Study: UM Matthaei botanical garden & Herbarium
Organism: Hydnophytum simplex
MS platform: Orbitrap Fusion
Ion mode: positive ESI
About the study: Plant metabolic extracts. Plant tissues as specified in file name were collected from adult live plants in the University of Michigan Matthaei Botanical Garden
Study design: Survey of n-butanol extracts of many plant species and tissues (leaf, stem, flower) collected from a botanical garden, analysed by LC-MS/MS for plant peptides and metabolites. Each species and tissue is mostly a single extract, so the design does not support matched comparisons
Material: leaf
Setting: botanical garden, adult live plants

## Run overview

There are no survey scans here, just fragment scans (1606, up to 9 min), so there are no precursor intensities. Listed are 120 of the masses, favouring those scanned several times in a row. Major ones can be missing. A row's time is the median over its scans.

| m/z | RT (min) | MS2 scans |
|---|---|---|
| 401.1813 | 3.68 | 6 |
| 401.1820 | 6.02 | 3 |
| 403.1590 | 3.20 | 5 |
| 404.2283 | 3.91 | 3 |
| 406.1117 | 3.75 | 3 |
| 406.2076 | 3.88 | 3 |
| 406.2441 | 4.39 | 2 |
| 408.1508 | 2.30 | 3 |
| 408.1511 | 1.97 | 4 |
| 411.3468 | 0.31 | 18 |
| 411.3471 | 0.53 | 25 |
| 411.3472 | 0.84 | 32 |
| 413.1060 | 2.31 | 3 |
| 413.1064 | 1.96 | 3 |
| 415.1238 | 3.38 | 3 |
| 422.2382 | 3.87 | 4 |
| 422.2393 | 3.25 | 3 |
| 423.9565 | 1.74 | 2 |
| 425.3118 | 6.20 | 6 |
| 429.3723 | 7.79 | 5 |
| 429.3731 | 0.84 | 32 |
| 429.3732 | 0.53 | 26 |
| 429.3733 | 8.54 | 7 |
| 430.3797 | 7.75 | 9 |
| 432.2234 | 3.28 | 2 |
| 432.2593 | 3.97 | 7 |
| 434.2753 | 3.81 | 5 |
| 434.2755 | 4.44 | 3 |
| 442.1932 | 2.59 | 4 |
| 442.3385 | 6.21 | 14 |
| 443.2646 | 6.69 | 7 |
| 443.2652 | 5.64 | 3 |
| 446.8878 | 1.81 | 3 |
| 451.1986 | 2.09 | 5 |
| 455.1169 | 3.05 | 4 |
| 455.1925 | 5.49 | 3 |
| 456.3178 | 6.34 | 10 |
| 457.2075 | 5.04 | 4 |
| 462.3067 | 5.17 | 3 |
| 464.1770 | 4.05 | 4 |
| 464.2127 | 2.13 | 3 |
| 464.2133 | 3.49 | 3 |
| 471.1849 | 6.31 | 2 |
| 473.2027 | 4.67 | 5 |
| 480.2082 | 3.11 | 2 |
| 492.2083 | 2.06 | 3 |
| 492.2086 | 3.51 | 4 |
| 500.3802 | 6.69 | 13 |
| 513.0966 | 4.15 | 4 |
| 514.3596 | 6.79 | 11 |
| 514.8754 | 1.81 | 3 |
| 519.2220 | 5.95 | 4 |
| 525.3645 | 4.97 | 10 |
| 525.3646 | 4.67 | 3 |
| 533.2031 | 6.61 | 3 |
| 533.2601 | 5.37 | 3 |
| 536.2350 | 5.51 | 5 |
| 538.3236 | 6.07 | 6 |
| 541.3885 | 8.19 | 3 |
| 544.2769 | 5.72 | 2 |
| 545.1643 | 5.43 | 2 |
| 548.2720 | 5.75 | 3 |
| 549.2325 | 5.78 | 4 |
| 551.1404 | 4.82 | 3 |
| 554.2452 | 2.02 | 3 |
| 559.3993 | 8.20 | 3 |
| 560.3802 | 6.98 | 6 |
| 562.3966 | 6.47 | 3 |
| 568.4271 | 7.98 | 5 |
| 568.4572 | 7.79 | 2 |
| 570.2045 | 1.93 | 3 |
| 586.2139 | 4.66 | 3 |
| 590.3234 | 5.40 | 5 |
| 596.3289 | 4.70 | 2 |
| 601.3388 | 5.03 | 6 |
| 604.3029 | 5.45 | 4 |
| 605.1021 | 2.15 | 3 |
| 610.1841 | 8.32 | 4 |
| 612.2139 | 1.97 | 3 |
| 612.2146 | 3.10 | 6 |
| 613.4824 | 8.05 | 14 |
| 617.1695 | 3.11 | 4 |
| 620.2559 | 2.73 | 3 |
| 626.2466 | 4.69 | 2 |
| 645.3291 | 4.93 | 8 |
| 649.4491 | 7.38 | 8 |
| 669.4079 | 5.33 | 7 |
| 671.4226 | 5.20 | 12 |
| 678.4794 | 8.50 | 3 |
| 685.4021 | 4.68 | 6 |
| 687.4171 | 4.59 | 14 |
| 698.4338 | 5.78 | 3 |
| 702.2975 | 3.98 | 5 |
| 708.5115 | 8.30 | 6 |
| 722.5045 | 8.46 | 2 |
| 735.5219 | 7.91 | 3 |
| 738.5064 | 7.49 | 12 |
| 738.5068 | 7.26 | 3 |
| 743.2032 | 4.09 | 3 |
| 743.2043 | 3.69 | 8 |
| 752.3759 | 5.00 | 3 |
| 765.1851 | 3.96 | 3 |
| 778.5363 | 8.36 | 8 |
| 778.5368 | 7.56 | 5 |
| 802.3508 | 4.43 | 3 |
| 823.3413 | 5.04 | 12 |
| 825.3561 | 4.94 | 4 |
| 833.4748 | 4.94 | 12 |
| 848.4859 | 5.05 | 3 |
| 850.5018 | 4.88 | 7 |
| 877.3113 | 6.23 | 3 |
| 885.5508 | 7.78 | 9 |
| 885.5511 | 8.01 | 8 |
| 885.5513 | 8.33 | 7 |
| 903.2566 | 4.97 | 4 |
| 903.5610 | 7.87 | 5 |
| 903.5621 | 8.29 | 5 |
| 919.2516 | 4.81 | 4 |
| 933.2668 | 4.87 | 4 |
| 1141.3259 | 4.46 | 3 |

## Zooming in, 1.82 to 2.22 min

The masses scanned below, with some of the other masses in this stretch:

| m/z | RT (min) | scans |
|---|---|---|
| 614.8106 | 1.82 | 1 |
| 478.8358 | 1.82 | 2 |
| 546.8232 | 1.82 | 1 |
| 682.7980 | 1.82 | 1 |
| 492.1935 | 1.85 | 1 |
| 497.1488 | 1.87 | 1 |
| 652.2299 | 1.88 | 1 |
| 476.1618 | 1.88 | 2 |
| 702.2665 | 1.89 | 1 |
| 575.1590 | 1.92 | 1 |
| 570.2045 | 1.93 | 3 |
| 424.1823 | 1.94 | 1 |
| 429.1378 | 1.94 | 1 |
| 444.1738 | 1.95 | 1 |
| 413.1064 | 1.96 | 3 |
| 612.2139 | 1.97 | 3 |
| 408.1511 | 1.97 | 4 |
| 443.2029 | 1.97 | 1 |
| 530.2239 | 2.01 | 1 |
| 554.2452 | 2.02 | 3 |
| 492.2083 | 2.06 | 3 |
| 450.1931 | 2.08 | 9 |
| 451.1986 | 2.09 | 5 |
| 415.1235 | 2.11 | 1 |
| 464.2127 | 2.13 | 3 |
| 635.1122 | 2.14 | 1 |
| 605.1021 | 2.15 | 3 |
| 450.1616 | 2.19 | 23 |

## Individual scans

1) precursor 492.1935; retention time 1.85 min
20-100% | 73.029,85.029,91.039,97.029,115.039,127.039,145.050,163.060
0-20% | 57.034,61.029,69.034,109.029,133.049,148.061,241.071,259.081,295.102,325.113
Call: Ion C17H34NO15+, likely [M+NH4]+ of C17H30O15; structure open. Estimated probability 0.97. Class: Organooxygen compounds.
Annotated peaks:
57.034 C3H5O+
61.029 C2H5O2+
69.034 C4H5O+
73.029 C3H5O2+
85.029 C4H5O2+
91.039 C3H7O3+
97.029 C5H5O2+
109.029 C6H5O2+
115.039 C5H7O3+
127.039 C6H7O3+
133.049 C5H9O4+
145.050 C6H9O4+
163.060 C6H11O5+
241.071 C11H13O6+
259.081 C11H15O7+
295.102 C11H19O9+
325.113 C12H21O10+
Structure candidates for C17H30O15 [M+NH4]+, most likely first:
OCC1OC(O)C(OC2OC(COC3OCC(O)C(O)C3O)C(O)C(O)C2O)C(O)C1O 8%
OCC1OC(OC2C(COC3OCC(O)C(O)C3O)OC(O)C(O)C2O)C(O)C(O)C1O 4%
something else 88%

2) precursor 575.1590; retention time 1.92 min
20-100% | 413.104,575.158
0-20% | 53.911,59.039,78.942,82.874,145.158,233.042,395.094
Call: Ion formula C22H32NaO16+; adduct and structure open. Estimated probability 0.91.
Annotated peaks:
145.158 C9H21O+
233.042 C10H10NaO5+
395.094 C16H20NaO10+
413.104 C16H22NaO11+
575.158 C22H32NaO16+ precursor
Structure candidates for C22H32O16 [M+Na]+, most likely first:
O=C(OC1OC(CO)C(O)C(O)C1O)C1=COC(OC2OC(CO)C(O)C(O)C2O)C2C(C(=O)O)CCC12 11%
something else 89%

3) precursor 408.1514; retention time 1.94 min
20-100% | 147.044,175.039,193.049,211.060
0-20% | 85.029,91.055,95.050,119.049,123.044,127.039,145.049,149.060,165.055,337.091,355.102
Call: Level 3: related to the [M+NH4]+ ion of Theviridoside, COC(=O)C1=COC(OC2OC(CO)C(O)C(O)C2O)C2C(CO)=CCC12O, with -CH2 (-14.0157 Da). So [M+NH4]+ of C16H22O11. Reads as one CH2 fewer (demethylated form or lower homolog). The scaffold is a hypothesis.
Annotated peaks:
91.055 C7H7+
95.050 C6H7O+
119.049 C8H7O+
147.044 C9H7O2+
165.055 C9H9O3+
175.039 C10H7O3+
193.049 C10H9O4+
211.060 C10H11O5+
355.102 C16H19O9+ (2 H2O + NH3 lost)

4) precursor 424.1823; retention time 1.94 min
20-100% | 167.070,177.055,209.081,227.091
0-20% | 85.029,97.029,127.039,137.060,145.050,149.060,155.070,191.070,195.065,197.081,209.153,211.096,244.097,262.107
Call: Ion C17H30NO11+, likely [M+NH4]+ of C17H26O11; structure open. Estimated probability 0.99.
Annotated peaks:
85.029 C4H5O2+
149.060 C9H9O2+
167.070 C9H11O3+
177.055 C10H9O3+
197.081 C10H13O4+
209.081 C11H13O4+
227.091 C11H15O5+
262.107 C14H16NO4+
Structure candidates for C17H26O11 [M+NH4]+, most likely first:
COc1cc(C(O)C(O)CO)cc(OC)c1OC1OC(CO)C(O)C(O)C1O 15%
COc1cc(C(O)C(CO)OC2OC(CO)C(O)C(O)C2O)cc(OC)c1O 13%
COc1cc(C(OC2OC(CO)C(O)C(O)C2O)C(O)CO)cc(OC)c1O 12%
COc1cc(C(O)C(O)COC2OC(CO)C(O)C(O)C2O)cc(OC)c1O 3%
something else 57%

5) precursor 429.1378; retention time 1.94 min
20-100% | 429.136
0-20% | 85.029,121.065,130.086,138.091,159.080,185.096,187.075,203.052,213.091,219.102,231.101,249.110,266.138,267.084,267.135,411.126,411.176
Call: Comes out with scan 4, and the two masses fit one molecule, C17H26O11, as [M+NH4]+ there and [M+Na]+ here. So this ion is probably C17H26NaO11+.
Annotated peaks:
85.029 C4H5O2+
121.065 C8H9O+
159.080 C11H11O+
185.096 C13H13O+
187.075 C12H11O2+
203.052 C6H12NaO6+
213.091 C14H13O2+
219.102 C13H15O3+
231.101 C14H15O3+
249.110 C12H18NaO4+
267.084 C11H16NaO6+
411.126 C17H24NaO10+ (H2O lost)
429.136 C17H26NaO11+ precursor

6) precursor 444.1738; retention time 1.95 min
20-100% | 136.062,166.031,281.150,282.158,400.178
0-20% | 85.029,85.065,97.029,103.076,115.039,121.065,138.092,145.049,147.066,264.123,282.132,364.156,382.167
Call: Tentative composition C17H26N5O9+. Estimated probability 0.56.
Annotated peaks:
85.029 C4H5O2+
85.065 C5H9O+
97.029 C5H5O2+
103.076 C5H11O2+
115.039 C5H7O3+
121.065 C8H9O+
136.062 C5H6N5+
138.092 C8H12NO+
145.049 C6H9O4+
147.066 C6H11O4+
281.150 C14H21N2O4+
282.158 C14H22N2O4+•

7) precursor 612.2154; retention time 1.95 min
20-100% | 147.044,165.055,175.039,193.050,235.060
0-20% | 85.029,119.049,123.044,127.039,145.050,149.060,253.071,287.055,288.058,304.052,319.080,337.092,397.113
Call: Ion C24H38NO17+, likely [M+NH4]+ of C24H34O17; structure open. Estimated probability 0.95.
Annotated peaks:
147.044 C9H7O2+
165.055 C9H9O3+
175.039 C10H7O3+
193.050 C10H9O4+
235.060 C12H11O5+
253.071 C12H13O6+

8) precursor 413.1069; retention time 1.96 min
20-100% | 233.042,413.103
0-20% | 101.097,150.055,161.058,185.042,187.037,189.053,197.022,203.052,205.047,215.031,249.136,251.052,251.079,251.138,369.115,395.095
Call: Elutes with scan 3, and together they fit one molecule, C16H22O11, as [M+NH4]+ there and [M+Na]+ here. The ion is then C16H22NaO11+.
Annotated peaks:
185.042 C6H10NaO5+
189.053 C9H10NaO3+
203.052 C6H12NaO6+
205.047 C9H10NaO4+
215.031 C10H8NaO4+
233.042 C10H10NaO5+
251.052 C10H12NaO6+
369.115 C15H22NaO9+ (CO2 lost)
395.095 C16H20NaO10+ (H2O lost)
413.103 C16H22NaO11+ precursor

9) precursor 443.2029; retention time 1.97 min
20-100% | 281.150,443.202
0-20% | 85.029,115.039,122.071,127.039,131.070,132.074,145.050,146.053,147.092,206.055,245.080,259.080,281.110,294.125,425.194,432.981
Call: Neutral losses: C6H10O5 to 281.150. Formula candidates: C19H28N6NaO5+, score 0.59. Top candidate: [M+Na]+ of C19H28N6O5. If C19H28N6NaO5+: fragment formulas: 294.125 C17H16N3O2+, 281.110 C11H18N2NaO5+, 245.080 C14H13O4+, 147.092 C9H11N2+, 145.050 C6H9O4+, 131.070 C6H11O3+, 127.039 C6H7O3+, 122.071 C6H8N3+, 115.039 C5H7O3+, 85.029 C4H5O2+.

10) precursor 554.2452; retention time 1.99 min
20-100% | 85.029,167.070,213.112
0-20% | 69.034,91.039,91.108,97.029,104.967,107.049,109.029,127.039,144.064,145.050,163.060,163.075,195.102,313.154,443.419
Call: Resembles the [M+NH4]+ spectrum of Orcinol gentiobioside (Cc1cc(O)cc(OC2OC(COC3OC(CO)C(O)C(O)C3O)C(O)C(O)C2O)c1, m/z 466.1919); the precursor differs by +C4H8O2. Ion C23H40NO14+, neutral C23H36O14. The link is tentative.
Annotated peaks:
69.034 C4H5O+
85.029 C4H5O2+
97.029 C5H5O2+
107.049 C7H7O+
109.029 C6H5O2+
127.039 C6H7O3+
145.050 C6H9O4+
163.060 C6H11O5+
167.070 C9H11O3+
195.102 C11H15O3+
213.112 C11H17O4+

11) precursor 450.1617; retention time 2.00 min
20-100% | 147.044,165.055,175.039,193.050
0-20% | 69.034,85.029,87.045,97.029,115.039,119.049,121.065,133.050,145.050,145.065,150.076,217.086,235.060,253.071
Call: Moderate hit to Asperulosidic acid, CC(=O)OCC1=CC(O)C2C(C(=O)O)=COC(OC3OC(CO)C(O)C(O)C3O)C12; C18H24O12 as [M+NH4]+. The formula is firmer than the structure.
Annotated peaks:
147.044 C9H7O2+
165.055 C9H9O3+
175.039 C10H7O3+
193.050 C10H9O4+
235.060 C12H11O5+
253.071 C12H13O6+

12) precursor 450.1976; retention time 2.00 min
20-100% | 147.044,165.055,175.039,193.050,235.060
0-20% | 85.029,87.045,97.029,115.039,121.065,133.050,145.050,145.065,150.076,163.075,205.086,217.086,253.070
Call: Ion C19H32NO11+, likely [M+NH4]+ of C19H28O11; structure open. A better scan would help confirm this. Estimated probability 0.86.
Annotated peaks:
97.029 C5H5O2+
115.039 C5H7O3+
121.065 C8H9O+
133.050 C5H9O4+
145.065 C10H9O+
147.044 C9H7O2+
165.055 C9H9O3+
175.039 C10H7O3+
193.050 C10H9O4+
235.060 C12H11O5+
Structure candidates for C19H28O11 [M+NH4]+, most likely first:
CCOC1C=C(CO)C2C(OC3OC(CO)C(O)C(O)C3O)OC=C(C(=O)OC)C12 39%
CCOC1C=C(C)C2C(OC3OC(CO)C(O)C(O)C3O)OC=C(C(=O)OC)C12O 10%
something else 51%

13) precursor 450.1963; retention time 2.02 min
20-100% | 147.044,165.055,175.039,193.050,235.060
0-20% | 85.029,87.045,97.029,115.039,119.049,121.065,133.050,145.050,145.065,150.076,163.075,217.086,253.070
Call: Ion C19H32NO11+, likely [M+NH4]+ of C19H28O11; structure open. A better scan would help confirm this. Estimated probability 0.76.
Annotated peaks:
115.039 C5H7O3+
133.050 C5H9O4+
147.044 C9H7O2+
165.055 C9H9O3+
175.039 C10H7O3+
193.050 C10H9O4+
235.060 C12H11O5+
Structure candidates for C19H28O11 [M+NH4]+, most likely first:
CCOC1C=C(CO)C2C(OC3OC(CO)C(O)C(O)C3O)OC=C(C(=O)OC)C12 35%
CCOC1C=C(C)C2C(OC3OC(CO)C(O)C(O)C3O)OC=C(C(=O)OC)C12O 9%
something else 56%

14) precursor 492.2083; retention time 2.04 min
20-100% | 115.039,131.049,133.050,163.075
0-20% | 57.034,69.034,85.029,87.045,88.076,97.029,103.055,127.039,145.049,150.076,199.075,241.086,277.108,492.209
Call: Ion C21H34NO12+, likely [M+NH4]+ of C21H30O12; structure open. Estimated probability 0.99.
Annotated peaks:
69.034 C4H5O+
85.029 C4H5O2+
87.045 C4H7O2+
97.029 C5H5O2+
115.039 C5H7O3+
131.049 C9H7O+
133.050 C5H9O4+
150.076 C5H12NO4+
163.075 C10H11O2+
492.209 C21H34NO12+ precursor
Structure candidates for C21H30O12 [M+NH4]+, most likely first:
COc1cc(C=CCO)ccc1OC1OC(CO)C(O)C(OC2OCC(O)(CO)C2O)C1O 6%
COc1cc(C=CCOC2OC(COC3OCC(O)(CO)C3O)C(O)C(O)C2O)ccc1O 4%
COc1cc(C=CCO)ccc1OC1OC(COC2OCC(O)(CO)C2O)C(O)C(O)C1O 4%
something else 86%

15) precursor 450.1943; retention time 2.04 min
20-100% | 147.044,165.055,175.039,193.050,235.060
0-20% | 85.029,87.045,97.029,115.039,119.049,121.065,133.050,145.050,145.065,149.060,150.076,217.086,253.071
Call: Small ions: 115.039 C5H7O3+. Formula candidates: C23H32NO6S+, score 0.22; C26H28NO6+, score 0.11.

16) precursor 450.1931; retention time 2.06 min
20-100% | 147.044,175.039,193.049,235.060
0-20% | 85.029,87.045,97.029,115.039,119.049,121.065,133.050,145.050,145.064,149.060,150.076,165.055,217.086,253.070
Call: Formula candidates: C26H28NO6+, score 0.50. Top candidate: [M+H]+ of C26H27NO6. If C26H28NO6+: assigned product ions: 253.070 C12H13O6+, 235.060 C12H11O5+, 193.049 C10H9O4+, 175.039 C10H7O3+, 165.055 C9H9O3+, 147.044 C9H7O2+, 133.050 C5H9O4+, 115.039 C5H7O3+.

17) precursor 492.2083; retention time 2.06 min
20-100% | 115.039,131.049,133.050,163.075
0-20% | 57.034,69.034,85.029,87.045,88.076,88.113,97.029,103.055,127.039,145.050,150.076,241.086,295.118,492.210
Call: Ion C21H34NO12+, likely [M+NH4]+ of C21H30O12; structure open. Estimated probability 0.98.
Annotated peaks:
69.034 C4H5O+
85.029 C4H5O2+
87.045 C4H7O2+
97.029 C5H5O2+
103.055 C8H7+
115.039 C5H7O3+
131.049 C9H7O+
133.050 C5H9O4+
150.076 C5H12NO4+
163.075 C10H11O2+
492.210 C21H34NO12+ precursor
Structure candidates for C21H30O12 [M+NH4]+, most likely first:
COc1cc(C=CCO)ccc1OC1OC(CO)C(O)C(OC2OCC(O)(CO)C2O)C1O 6%
COc1cc(C=CCOC2OC(COC3OCC(O)(CO)C3O)C(O)C(O)C2O)ccc1O 4%
COc1cc(C=CCO)ccc1OC1OC(COC2OCC(O)(CO)C2O)C(O)C(O)C1O 4%
something else 86%

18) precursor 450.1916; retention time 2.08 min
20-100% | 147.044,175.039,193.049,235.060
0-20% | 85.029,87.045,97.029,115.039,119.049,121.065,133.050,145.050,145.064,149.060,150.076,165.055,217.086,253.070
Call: Formula candidates: C26H28NO6+, score 0.88. Top candidate: [M+H]+ of C26H27NO6. If C26H28NO6+: assigned ions: 253.070 C12H13O6+, 235.060 C12H11O5+, 193.049 C10H9O4+, 175.039 C10H7O3+, 165.055 C9H9O3+, 147.044 C9H7O2+, 133.050 C5H9O4+, 115.039 C5H7O3+.

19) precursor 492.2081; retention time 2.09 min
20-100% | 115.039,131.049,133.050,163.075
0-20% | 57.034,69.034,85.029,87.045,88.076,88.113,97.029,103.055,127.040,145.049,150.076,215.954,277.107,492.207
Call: Ion C21H34NO12+, likely [M+NH4]+ of C21H30O12; structure open. Estimated probability 0.99.
Annotated peaks:
69.034 C4H5O+
85.029 C4H5O2+
87.045 C4H7O2+
97.029 C5H5O2+
115.039 C5H7O3+
131.049 C9H7O+
133.050 C5H9O4+
150.076 C5H12NO4+
163.075 C10H11O2+
492.207 C21H34NO12+ precursor
Structure candidates for C21H30O12 [M+NH4]+, most likely first:
COc1cc(C=CCO)ccc1OC1OC(CO)C(O)C(OC2OCC(O)(CO)C2O)C1O 6%
COc1cc(C=CCOC2OC(COC3OCC(O)(CO)C3O)C(O)C(O)C2O)ccc1O 4%
COc1cc(C=CCO)ccc1OC1OC(COC2OCC(O)(CO)C2O)C(O)C(O)C1O 4%
something else 86%

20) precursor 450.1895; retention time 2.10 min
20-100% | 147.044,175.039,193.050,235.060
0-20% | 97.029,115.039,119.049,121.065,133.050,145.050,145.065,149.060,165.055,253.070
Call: Formula candidates: C19H33NO9P+, score 0.45; C24H29NNaO6+, score 0.18.

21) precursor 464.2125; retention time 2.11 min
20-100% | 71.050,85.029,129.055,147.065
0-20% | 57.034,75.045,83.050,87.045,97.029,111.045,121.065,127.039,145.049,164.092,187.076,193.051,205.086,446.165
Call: Ion C20H34NO11+, likely [M+NH4]+ of C20H30O11; structure open. Estimated probability 0.99. Class: Organooxygen compounds.
Annotated peaks:
57.034 C3H5O+
71.050 C4H7O+
75.045 C3H7O2+
85.029 C4H5O2+
111.045 C6H7O2+
121.065 C8H9O+
127.039 C6H7O3+
129.055 C6H9O3+
145.049 C6H9O4+
147.065 C6H11O4+
164.092 C6H14NO4+
187.076 C12H11O2+
205.086 C12H13O3+
Structure candidates for C20H30O11 [M+NH4]+, most likely first:
crosatoside B, CC1OC(OC2C(OCCc3ccc(O)cc3)OC(CO)C(O)C2O)C(O)C(O)C1O 8%
CC1OC(OCC2OC(Oc3ccc(CCO)cc3)C(O)C(O)C2O)C(O)C(O)C1O 7%
CC1OC(OCC2OC(OCCc3ccc(O)cc3)C(O)C(O)C2O)C(O)C(O)C1O 5%
something else 80%

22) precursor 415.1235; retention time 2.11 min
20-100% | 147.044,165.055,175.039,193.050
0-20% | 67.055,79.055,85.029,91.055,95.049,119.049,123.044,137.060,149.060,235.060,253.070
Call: Putatively Asperulosidic acid (C18H24O12, [M+H-H2O]+): CC(=O)OCC1=CC(O)C2C(C(=O)O)=COC(OC3OC(CO)C(O)C(O)C3O)C12 Isomers are not excluded.
Annotated peaks:
79.055 C6H7+
91.055 C7H7+
95.049 C6H7O+
119.049 C8H7O+
123.044 C7H7O2+
147.044 C9H7O2+
149.060 C9H9O2+
165.055 C9H9O3+
175.039 C10H7O3+
193.050 C10H9O4+
235.060 C12H11O5+
253.070 C12H13O6+

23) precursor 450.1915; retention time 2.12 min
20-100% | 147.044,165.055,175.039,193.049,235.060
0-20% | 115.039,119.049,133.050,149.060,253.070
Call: Formula candidates: C26H28NO6+, score 0.89. Top candidate: [M+H]+ of C26H27NO6. If C26H28NO6+: fragment formulas: 253.070 C12H13O6+, 235.060 C12H11O5+, 193.049 C10H9O4+, 175.039 C10H7O3+, 165.055 C9H9O3+, 147.044 C9H7O2+.

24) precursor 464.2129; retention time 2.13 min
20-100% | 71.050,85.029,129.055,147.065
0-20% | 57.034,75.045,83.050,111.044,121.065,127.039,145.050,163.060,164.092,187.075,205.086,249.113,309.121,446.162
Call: Ion C20H34NO11+, likely [M+NH4]+ of C20H30O11; structure open. Estimated probability 1.00. Class: Organooxygen compounds.
Annotated peaks:
57.034 C3H5O+
71.050 C4H7O+
75.045 C3H7O2+
83.050 C5H7O+
85.029 C4H5O2+
111.044 C6H7O2+
121.065 C8H9O+
127.039 C6H7O3+
129.055 C6H9O3+
145.050 C6H9O4+
147.065 C6H11O4+
163.060 C6H11O5+
164.092 C6H14NO4+
187.075 C12H11O2+
205.086 C12H13O3+
Structure candidates for C20H30O11 [M+NH4]+, most likely first:
crosatoside B, CC1OC(OC2C(OCCc3ccc(O)cc3)OC(CO)C(O)C2O)C(O)C(O)C1O 8%
CC1OC(OCC2OC(Oc3ccc(CCO)cc3)C(O)C(O)C2O)C(O)C(O)C1O 7%
CC1OC(OCC2OC(OCCc3ccc(O)cc3)C(O)C(O)C2O)C(O)C(O)C1O 5%
something else 80%

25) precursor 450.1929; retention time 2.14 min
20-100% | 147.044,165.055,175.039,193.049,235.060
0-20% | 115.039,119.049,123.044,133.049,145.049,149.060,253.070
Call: Formula candidates: C26H28NO6+, score 0.63; C18H32N3O8S+, score 0.12; C21H33NNaO6S+, score 0.09. Top candidate: [M+H]+ of C26H27NO6. If C26H28NO6+: fragments: 253.070 C12H13O6+, 235.060 C12H11O5+, 193.049 C10H9O4+, 175.039 C10H7O3+, 165.055 C9H9O3+, 147.044 C9H7O2+.

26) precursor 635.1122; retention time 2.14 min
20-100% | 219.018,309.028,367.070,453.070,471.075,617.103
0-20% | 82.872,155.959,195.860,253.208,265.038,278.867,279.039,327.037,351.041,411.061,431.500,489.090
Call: Neutral losses: H2O to 617.103. Formula candidates: C34H23N2O9S+, score 0.20.

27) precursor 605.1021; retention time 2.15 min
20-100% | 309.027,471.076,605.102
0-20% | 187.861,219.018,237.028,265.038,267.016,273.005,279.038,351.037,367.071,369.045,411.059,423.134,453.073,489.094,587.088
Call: Unknown.

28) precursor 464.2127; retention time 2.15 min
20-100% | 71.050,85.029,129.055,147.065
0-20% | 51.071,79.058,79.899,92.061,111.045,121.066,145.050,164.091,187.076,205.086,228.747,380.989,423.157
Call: Ion C20H34NO11+, likely [M+NH4]+ of C20H30O11; structure open. Estimated probability 0.98. Class: Organooxygen compounds.
Annotated peaks:
71.050 C4H7O+
85.029 C4H5O2+
111.045 C6H7O2+
121.066 C8H9O+
129.055 C6H9O3+
145.050 C6H9O4+
147.065 C6H11O4+
164.091 C6H14NO4+
187.076 C12H11O2+
205.086 C12H13O3+
Structure candidates for C20H30O11 [M+NH4]+, most likely first:
crosatoside B, CC1OC(OC2C(OCCc3ccc(O)cc3)OC(CO)C(O)C2O)C(O)C(O)C1O 8%
CC1OC(OCC2OC(Oc3ccc(CCO)cc3)C(O)C(O)C2O)C(O)C(O)C1O 7%
CC1OC(OCC2OC(OCCc3ccc(O)cc3)C(O)C(O)C2O)C(O)C(O)C1O 5%
something else 80%

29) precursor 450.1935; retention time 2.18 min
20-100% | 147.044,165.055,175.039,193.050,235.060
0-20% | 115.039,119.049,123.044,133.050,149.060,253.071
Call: Formula candidates: C26H28NO6+, score 0.25.

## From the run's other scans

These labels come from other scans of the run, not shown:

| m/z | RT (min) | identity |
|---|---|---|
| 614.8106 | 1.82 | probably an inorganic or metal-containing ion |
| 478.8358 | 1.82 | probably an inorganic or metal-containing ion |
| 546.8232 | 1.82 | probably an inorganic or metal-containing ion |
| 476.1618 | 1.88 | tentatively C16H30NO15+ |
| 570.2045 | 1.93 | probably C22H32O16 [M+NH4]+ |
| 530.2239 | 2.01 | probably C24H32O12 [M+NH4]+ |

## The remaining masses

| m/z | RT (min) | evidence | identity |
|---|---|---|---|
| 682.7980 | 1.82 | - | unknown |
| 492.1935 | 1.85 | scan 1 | probably C17H30O15 [M+NH4]+ |
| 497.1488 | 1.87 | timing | probably [M+Na]+ of the molecule that gives 492.1935 (C17H30O15) |
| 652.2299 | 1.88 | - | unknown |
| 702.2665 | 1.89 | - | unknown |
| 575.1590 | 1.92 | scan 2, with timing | probably [M+Na]+ of the molecule that gives 570.2045 (C22H32O16) |
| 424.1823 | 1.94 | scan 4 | probably C17H26O11 [M+NH4]+ |
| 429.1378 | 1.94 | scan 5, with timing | probably [M+Na]+ of the molecule that gives 424.1823 (C17H26O11) |
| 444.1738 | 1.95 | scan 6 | tentatively C17H26N5O9+ |
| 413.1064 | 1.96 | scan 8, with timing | probably [M+Na]+ of the molecule that gives 408.1511 (C16H22O11) |
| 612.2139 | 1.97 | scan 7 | probably C24H34O17 [M+NH4]+ |
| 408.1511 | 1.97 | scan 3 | probably C16H22O11 [M+NH4]+ |
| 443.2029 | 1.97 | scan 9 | unknown |
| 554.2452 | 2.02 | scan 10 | probably C23H36O14 [M+NH4]+ |
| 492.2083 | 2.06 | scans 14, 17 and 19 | probably C21H30O12 [M+NH4]+ |
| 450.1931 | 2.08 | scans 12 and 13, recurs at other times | probably C19H28O11 [M+NH4]+ (perhaps background, or a peak's tail) |
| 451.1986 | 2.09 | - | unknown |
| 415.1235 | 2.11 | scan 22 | putatively Asperulosidic acid or an isomer, C18H24O12 [M+H-H2O]+ |
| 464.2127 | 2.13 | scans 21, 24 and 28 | probably C20H30O11 [M+NH4]+ |
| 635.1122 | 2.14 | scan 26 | unknown |
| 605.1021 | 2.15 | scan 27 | unknown |
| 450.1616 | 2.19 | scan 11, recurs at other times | tentatively Asperulosidic acid or an isomer, C18H24O12 [M+NH4]+ (perhaps background, or a peak's tail) |

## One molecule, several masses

- At 1.85 min, 2 masses probably come from one molecule, C17H30O15: 492.1935 [M+NH4]+ and 497.1488 [M+Na]+.
- At 1.93 min, 2 masses probably come from one molecule, C22H32O16: 570.2045 [M+NH4]+ and 575.1590 [M+Na]+.
- At 1.94 min, 2 masses probably come from one molecule, C17H26O11: 424.1823 [M+NH4]+ and 429.1378 [M+Na]+.
- At 1.97 min, 2 masses probably come from one molecule, C16H22O11: 408.1511 [M+NH4]+ and 413.1064 [M+Na]+.